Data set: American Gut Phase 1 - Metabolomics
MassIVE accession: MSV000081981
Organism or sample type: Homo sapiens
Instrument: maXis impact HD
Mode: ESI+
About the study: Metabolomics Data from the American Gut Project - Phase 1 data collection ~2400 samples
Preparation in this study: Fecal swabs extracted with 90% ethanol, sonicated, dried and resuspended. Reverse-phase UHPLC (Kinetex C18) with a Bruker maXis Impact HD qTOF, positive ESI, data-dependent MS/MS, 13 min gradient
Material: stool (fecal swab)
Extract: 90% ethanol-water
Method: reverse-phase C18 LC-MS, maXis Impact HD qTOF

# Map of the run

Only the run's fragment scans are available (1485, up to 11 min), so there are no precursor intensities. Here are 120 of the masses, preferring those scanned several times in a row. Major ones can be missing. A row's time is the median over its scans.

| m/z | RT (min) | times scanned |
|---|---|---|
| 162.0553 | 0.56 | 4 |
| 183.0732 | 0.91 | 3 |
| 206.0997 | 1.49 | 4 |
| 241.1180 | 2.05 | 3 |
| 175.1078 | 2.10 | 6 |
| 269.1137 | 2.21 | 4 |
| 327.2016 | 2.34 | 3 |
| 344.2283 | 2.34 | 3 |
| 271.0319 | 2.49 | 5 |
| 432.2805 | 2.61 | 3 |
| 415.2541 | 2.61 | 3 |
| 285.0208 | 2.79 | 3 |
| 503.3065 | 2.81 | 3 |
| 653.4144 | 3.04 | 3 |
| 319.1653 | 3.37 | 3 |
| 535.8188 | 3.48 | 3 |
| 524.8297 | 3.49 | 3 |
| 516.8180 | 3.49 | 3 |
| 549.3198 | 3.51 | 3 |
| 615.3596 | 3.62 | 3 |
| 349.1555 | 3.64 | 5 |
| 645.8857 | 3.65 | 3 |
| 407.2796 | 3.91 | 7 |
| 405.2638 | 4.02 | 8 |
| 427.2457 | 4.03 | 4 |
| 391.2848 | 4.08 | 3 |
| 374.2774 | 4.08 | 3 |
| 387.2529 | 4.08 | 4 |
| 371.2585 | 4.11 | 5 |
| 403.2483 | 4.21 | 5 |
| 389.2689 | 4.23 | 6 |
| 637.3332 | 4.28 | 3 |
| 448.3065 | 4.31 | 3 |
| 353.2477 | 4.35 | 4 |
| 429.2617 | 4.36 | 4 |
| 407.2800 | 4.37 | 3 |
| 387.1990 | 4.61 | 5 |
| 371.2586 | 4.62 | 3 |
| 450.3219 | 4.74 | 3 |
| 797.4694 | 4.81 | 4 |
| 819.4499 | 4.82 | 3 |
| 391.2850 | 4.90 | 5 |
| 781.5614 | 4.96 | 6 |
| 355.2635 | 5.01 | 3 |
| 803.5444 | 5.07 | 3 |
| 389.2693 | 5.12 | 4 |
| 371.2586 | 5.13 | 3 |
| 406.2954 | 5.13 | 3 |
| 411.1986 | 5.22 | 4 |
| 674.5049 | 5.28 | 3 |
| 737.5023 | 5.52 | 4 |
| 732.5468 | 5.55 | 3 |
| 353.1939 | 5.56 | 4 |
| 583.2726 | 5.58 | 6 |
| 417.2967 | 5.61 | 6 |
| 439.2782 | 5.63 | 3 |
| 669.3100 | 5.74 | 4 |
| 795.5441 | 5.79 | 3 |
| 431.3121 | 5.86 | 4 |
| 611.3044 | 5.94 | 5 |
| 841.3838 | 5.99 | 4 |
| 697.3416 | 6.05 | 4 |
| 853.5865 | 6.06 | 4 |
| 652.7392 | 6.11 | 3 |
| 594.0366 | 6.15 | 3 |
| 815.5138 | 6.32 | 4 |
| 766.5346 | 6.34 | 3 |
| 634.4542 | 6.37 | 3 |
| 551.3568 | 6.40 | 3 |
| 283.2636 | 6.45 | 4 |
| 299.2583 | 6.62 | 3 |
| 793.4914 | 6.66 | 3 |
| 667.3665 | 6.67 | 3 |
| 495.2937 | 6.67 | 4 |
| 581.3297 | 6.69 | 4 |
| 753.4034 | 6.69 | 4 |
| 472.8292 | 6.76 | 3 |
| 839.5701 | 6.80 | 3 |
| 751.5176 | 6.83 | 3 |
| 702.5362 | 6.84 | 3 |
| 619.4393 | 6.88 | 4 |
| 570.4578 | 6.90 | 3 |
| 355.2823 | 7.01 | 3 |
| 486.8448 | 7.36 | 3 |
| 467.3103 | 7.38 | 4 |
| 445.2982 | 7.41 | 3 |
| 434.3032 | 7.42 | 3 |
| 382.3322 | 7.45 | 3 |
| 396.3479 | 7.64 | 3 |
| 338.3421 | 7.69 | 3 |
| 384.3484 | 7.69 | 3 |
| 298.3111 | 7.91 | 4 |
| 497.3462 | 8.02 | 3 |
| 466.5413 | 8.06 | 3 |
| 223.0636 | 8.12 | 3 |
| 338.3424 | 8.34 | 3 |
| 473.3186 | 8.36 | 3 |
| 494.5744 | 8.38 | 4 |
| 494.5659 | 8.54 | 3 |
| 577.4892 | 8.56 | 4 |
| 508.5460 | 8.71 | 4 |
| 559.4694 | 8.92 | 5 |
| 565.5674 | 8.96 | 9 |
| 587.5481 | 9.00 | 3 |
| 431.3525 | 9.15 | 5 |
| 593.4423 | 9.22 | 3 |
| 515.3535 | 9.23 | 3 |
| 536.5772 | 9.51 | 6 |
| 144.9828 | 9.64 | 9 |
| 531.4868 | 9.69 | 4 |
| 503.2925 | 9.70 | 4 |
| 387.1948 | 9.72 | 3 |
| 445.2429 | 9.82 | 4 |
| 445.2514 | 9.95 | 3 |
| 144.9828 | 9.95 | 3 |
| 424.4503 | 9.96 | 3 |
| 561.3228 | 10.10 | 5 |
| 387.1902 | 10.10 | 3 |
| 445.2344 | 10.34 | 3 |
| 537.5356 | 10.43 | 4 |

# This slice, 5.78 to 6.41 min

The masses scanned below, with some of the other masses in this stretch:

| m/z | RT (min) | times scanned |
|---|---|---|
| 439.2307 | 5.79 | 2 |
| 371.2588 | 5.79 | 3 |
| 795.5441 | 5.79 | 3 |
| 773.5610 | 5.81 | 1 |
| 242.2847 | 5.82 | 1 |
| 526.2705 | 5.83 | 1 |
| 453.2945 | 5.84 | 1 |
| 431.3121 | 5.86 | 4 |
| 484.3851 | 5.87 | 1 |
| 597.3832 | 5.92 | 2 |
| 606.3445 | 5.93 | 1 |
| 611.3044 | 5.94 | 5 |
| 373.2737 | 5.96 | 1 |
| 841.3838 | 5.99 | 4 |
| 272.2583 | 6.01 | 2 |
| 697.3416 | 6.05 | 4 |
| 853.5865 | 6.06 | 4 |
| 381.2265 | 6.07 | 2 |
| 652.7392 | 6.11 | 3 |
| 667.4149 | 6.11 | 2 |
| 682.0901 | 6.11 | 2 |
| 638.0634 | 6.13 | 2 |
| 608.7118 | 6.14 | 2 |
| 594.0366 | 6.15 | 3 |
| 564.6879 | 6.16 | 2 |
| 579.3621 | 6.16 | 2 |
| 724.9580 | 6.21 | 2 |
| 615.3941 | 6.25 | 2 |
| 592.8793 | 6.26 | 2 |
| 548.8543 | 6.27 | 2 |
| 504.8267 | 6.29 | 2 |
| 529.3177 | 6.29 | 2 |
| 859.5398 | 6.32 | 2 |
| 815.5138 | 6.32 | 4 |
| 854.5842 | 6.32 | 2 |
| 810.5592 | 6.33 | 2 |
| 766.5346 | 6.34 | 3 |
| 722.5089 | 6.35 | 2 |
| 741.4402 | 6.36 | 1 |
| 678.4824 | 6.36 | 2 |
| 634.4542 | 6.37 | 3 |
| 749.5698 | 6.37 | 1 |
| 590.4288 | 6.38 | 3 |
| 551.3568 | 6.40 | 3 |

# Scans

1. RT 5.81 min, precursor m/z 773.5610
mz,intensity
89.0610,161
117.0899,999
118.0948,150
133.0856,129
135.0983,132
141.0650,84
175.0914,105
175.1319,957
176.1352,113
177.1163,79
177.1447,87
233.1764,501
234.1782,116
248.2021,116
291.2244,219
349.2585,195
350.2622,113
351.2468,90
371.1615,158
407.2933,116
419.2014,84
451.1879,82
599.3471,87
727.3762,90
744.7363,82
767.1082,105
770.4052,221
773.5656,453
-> [M+H]+ of C39H80O14; best candidate, uncertain: CC(O)COC(C)COC(C)COC(C)COC(C)COC(C)COC(C)COC(C)COC(C)COC(C)COC(C)COC(C)COC(C)CO. A better scan would help confirm this.
Annotated peaks:
  117.0899 C6H13O2+
  133.0856 C6H13O3+
  175.1319 C9H19O3+
  349.2585 C18H37O6+
  407.2933 C28H39O2+
  773.5656 precursor
Chance of each structure for C39H80O14 [M+H]+:
  CC(O)COC(C)COC(C)COC(C)COC(C)COC(C)COC(C)COC(C)COC(C)COC(C)COC(C)COC(C)COC(C)CO 0.66
  something else 0.34

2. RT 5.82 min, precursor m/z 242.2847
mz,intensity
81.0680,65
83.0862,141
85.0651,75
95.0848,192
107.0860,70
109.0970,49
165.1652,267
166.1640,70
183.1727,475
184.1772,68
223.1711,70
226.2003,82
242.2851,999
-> The ion is C16H36N+. A better scan would help confirm this.

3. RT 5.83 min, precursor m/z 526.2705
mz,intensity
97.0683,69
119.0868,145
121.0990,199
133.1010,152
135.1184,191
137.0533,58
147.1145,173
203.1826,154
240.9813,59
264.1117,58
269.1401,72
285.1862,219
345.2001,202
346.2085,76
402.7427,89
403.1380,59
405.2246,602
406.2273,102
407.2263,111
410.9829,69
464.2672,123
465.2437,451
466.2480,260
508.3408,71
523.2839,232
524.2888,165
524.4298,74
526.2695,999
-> Losses from the precursor: C2H4O2 to 466.2480, C6H12O6 to 346.2085. By mass alone: 133.1010 C10H13+.

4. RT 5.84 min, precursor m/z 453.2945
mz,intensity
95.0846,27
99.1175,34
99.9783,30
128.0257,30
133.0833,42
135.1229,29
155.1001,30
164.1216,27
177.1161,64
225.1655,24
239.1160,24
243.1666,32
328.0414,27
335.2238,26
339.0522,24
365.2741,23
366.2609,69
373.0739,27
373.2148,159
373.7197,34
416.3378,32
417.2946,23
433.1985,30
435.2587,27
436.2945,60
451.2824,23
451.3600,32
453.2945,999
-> Tentative composition C22H42N2NaO6+. Another ion of the same compound would help confirm this.

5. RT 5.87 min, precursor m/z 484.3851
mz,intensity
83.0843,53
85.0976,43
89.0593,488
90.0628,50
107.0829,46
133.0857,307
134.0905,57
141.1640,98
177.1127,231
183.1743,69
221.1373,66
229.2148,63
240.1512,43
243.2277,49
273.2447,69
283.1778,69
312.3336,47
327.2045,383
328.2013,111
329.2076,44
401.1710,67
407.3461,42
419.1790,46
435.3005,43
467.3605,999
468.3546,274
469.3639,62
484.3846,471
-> Tentative composition C24H54NO8+. A better scan would help confirm this.

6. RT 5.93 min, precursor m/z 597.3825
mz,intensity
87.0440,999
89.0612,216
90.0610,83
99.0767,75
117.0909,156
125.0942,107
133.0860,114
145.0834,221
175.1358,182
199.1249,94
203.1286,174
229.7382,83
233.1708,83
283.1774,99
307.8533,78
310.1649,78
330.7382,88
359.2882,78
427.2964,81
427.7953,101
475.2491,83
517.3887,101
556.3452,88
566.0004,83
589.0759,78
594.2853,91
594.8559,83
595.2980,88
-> By mass alone: 133.0860 C6H13O3+, 87.0440 C4H7O2+.

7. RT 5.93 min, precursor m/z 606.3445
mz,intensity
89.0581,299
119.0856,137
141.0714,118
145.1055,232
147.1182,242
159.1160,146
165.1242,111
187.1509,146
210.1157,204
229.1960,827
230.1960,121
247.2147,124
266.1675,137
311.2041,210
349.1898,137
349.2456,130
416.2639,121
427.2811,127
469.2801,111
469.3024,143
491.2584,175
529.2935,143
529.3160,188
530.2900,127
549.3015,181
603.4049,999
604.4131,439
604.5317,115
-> Tentative composition C29H52NO12+. A better scan would help confirm this. Much of the strong signal is not assigned to this ion.

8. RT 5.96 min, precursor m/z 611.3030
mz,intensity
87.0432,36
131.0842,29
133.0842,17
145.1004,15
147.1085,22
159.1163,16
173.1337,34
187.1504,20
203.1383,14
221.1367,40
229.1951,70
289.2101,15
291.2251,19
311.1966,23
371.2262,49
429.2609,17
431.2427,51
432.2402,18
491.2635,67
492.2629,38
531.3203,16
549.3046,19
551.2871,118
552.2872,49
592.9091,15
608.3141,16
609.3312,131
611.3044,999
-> Tentative composition C29H48NaO12+. A better scan would help confirm this.
Annotated peaks:
  87.0432 C4H7O2+
  145.1004 C11H13+
  159.1163 C12H15+
  221.1367 C10H21O5+
  229.1951 C17H25+
  311.1966 C19H28NaO2+
  371.2262 C16H35O9+
  549.3046 C28H46NaO9+ (CH2O3 lost)
  551.2871 C29H43O10+
  552.2872 C27H45NaO10+•
  611.3044 precursor

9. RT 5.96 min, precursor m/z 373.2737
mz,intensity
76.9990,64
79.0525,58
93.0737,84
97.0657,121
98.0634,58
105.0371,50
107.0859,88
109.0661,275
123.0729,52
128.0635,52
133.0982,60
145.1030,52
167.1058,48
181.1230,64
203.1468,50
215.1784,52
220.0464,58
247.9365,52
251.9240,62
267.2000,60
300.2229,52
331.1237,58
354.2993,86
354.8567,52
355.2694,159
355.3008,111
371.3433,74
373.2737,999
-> Tentative composition C24H37O3+.

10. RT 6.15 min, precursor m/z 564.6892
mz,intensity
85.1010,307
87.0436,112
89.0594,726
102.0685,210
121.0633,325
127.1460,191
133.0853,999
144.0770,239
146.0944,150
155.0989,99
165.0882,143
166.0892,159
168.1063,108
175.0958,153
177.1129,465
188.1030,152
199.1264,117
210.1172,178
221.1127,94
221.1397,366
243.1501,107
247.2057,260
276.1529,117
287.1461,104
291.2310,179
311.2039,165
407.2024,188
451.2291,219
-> By mass alone: 89.0594 C4H9O2+, 87.0436 C4H7O2+, 85.1010 C6H13+.

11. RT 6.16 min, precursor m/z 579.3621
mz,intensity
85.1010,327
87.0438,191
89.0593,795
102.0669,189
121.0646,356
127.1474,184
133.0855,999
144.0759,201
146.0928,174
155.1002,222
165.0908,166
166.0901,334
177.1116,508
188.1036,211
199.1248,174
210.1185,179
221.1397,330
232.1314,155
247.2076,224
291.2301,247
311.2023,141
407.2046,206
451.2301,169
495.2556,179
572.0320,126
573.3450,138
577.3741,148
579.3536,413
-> By mass alone: 144.0759 C5H10N3O2+, 127.1474 C9H19+, 89.0593 C4H9O2+, 87.0438 C4H7O2+, 85.1010 C6H13+.

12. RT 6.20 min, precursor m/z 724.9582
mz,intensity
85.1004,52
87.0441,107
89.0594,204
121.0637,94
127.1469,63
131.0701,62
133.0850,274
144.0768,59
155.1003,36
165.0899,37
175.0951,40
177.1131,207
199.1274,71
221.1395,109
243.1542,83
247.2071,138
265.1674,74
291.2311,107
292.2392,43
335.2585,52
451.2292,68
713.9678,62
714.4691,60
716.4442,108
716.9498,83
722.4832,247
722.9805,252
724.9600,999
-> By mass alone: 127.1469 C9H19+, 89.0594 C4H9O2+, 87.0441 C4H7O2+, 85.1004 C6H13+.

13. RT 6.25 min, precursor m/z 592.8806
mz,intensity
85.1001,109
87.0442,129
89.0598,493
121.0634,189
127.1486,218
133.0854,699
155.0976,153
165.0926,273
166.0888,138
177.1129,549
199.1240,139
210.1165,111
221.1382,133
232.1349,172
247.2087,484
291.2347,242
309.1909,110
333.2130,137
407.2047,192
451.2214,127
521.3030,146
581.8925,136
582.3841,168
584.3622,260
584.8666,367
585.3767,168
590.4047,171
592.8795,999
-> By mass alone: 127.1486 C9H19+, 89.0598 C4H9O2+, 87.0442 C4H7O2+, 85.1001 C6H13+.

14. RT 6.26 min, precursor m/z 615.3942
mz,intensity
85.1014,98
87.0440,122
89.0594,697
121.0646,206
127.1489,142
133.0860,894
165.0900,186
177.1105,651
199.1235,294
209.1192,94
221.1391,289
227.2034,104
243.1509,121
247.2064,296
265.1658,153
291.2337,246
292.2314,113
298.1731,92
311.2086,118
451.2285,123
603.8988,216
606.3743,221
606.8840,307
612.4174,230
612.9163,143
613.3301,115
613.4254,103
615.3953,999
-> Tentative composition C29H59O13+. A better scan would help confirm this.

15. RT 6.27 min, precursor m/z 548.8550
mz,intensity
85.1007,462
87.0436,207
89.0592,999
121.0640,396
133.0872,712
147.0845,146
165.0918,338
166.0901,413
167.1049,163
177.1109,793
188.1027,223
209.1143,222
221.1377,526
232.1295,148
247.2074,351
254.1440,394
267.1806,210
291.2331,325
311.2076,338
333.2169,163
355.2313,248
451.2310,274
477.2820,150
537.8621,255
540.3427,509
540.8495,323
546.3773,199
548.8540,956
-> By mass alone: 89.0592 C4H9O2+, 87.0436 C4H7O2+, 85.1007 C6H13+.

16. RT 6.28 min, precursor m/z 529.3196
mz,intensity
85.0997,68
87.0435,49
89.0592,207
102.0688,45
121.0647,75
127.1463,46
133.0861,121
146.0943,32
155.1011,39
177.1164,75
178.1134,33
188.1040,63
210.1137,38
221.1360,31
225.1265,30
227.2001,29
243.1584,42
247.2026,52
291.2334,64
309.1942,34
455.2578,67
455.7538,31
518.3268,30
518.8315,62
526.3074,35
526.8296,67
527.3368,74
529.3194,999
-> By mass alone: 133.0861 C6H13O3+, 89.0592 C4H9O2+, 87.0435 C4H7O2+.

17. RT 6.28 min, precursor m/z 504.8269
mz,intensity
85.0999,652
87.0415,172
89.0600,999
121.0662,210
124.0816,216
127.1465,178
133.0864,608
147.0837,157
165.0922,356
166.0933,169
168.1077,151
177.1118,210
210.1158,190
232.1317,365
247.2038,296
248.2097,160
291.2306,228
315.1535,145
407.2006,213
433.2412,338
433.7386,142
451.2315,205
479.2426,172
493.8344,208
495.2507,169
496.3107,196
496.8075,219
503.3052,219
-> By mass alone: 133.0864 C6H13O3+, 89.0600 C4H9O2+.

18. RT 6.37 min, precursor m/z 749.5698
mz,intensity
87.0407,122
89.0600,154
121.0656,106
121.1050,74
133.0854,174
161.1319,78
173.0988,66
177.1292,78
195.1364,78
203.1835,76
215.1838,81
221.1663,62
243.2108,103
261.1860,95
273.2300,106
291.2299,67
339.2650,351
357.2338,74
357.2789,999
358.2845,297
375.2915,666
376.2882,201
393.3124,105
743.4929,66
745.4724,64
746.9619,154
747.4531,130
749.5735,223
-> Tentative composition C48H77O6+.

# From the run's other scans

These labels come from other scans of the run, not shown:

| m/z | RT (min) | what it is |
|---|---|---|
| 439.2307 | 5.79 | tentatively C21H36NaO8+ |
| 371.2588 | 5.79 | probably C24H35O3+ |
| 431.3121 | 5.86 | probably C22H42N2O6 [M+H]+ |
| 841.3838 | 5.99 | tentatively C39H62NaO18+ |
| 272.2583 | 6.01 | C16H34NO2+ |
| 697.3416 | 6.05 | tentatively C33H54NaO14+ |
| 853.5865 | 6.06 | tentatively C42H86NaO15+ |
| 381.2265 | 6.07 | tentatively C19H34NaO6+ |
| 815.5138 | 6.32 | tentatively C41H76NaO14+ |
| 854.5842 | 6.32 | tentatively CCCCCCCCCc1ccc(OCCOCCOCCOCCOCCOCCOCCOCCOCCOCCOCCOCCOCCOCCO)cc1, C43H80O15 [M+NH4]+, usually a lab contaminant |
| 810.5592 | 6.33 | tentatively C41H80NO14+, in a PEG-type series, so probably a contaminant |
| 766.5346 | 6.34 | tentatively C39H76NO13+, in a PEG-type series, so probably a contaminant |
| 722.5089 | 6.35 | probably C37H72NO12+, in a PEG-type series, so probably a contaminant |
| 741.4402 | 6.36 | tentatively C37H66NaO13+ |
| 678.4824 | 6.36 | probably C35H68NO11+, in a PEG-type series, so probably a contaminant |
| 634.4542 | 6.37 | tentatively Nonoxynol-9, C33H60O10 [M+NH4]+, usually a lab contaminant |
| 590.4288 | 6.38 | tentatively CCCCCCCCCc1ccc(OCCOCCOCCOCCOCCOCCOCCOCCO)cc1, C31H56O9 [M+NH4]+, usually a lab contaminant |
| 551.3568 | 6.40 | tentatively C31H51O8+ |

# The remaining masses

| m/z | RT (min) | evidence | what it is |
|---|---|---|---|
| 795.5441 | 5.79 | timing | probably [M+Na]+ of the molecule that gives 773.5610 (C39H80O14), usually a lab contaminant |
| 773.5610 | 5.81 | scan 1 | tentatively CC(O)COC(C)COC(C)COC(C)COC(C)COC(C)COC(C)COC(C)COC(C)COC(C)COC(C)COC(C)COC(C)CO, C39H80O14 [M+H]+, usually a lab contaminant |
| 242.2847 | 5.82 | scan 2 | probably C16H36N+ |
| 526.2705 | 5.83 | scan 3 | unassigned |
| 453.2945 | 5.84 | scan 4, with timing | probably [M+Na]+ of the molecule that gives 431.3121 (C22H42N2O6) |
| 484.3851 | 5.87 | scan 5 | tentatively C24H54NO8+ |
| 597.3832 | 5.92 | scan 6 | unassigned |
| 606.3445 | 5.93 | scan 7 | tentatively C29H52NO12+ (the spectrum may be mixed) |
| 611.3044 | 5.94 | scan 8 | tentatively C29H48NaO12+ |
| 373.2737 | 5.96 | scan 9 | tentatively C24H37O3+ |
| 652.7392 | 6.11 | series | likely an ethoxylated polymer, one of a series 44.026 Da apart in neutral mass |
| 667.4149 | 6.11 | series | likely an ethoxylated polymer, one of a series 44.026 Da apart in neutral mass |
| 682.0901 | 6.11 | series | likely an ethoxylated polymer, one of a series 44.026 Da apart in neutral mass |
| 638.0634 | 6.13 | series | likely an ethoxylated polymer, one of a series 44.026 Da apart in neutral mass |
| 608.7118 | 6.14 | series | likely an ethoxylated polymer, one of a series 44.026 Da apart in neutral mass |
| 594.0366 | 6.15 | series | likely an ethoxylated polymer, one of a series 44.026 Da apart in neutral mass |
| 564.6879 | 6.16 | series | likely an ethoxylated polymer, one of a series 44.026 Da apart in neutral mass |
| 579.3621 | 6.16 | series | likely an ethoxylated polymer, one of a series 44.026 Da apart in neutral mass |
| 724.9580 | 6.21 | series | likely an ethoxylated polymer, one of a series 44.026 Da apart in neutral mass |
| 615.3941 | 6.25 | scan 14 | tentatively C29H59O13+ |
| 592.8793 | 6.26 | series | likely an ethoxylated polymer, one of a series 44.026 Da apart in neutral mass |
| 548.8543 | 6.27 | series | likely an ethoxylated polymer, one of a series 44.026 Da apart in neutral mass |
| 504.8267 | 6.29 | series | likely an ethoxylated polymer, one of a series 44.026 Da apart in neutral mass |
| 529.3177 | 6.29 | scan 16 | unassigned |
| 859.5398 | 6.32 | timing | probably [M+Na]+ of the molecule that gives 854.5842 (C43H80O15), usually a lab contaminant |
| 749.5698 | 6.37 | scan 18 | tentatively C48H77O6+ |

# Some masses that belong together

- At 5.81 min, 2 masses probably come from one molecule, tentatively CC(O)COC(C)COC(C)COC(C)COC(C)COC(C)COC(C)COC(C)COC(C)COC(C)COC(C)COC(C)COC(C)CO (C39H80O14), usually a lab contaminant: 773.5610 [M+H]+ and 795.5441 [M+Na]+.
- At 5.86 min, 2 masses probably come from one molecule, C22H42N2O6: 431.3121 [M+H]+ and 453.2945 [M+Na]+.
- At 6.32 min, 2 masses probably come from one molecule, tentatively CCCCCCCCCc1ccc(OCCOCCOCCOCCOCCOCCOCCOCCOCCOCCOCCOCCOCCOCCO)cc1 (C43H80O15), usually a lab contaminant: 854.5842 [M+NH4]+ and 859.5398 [M+Na]+.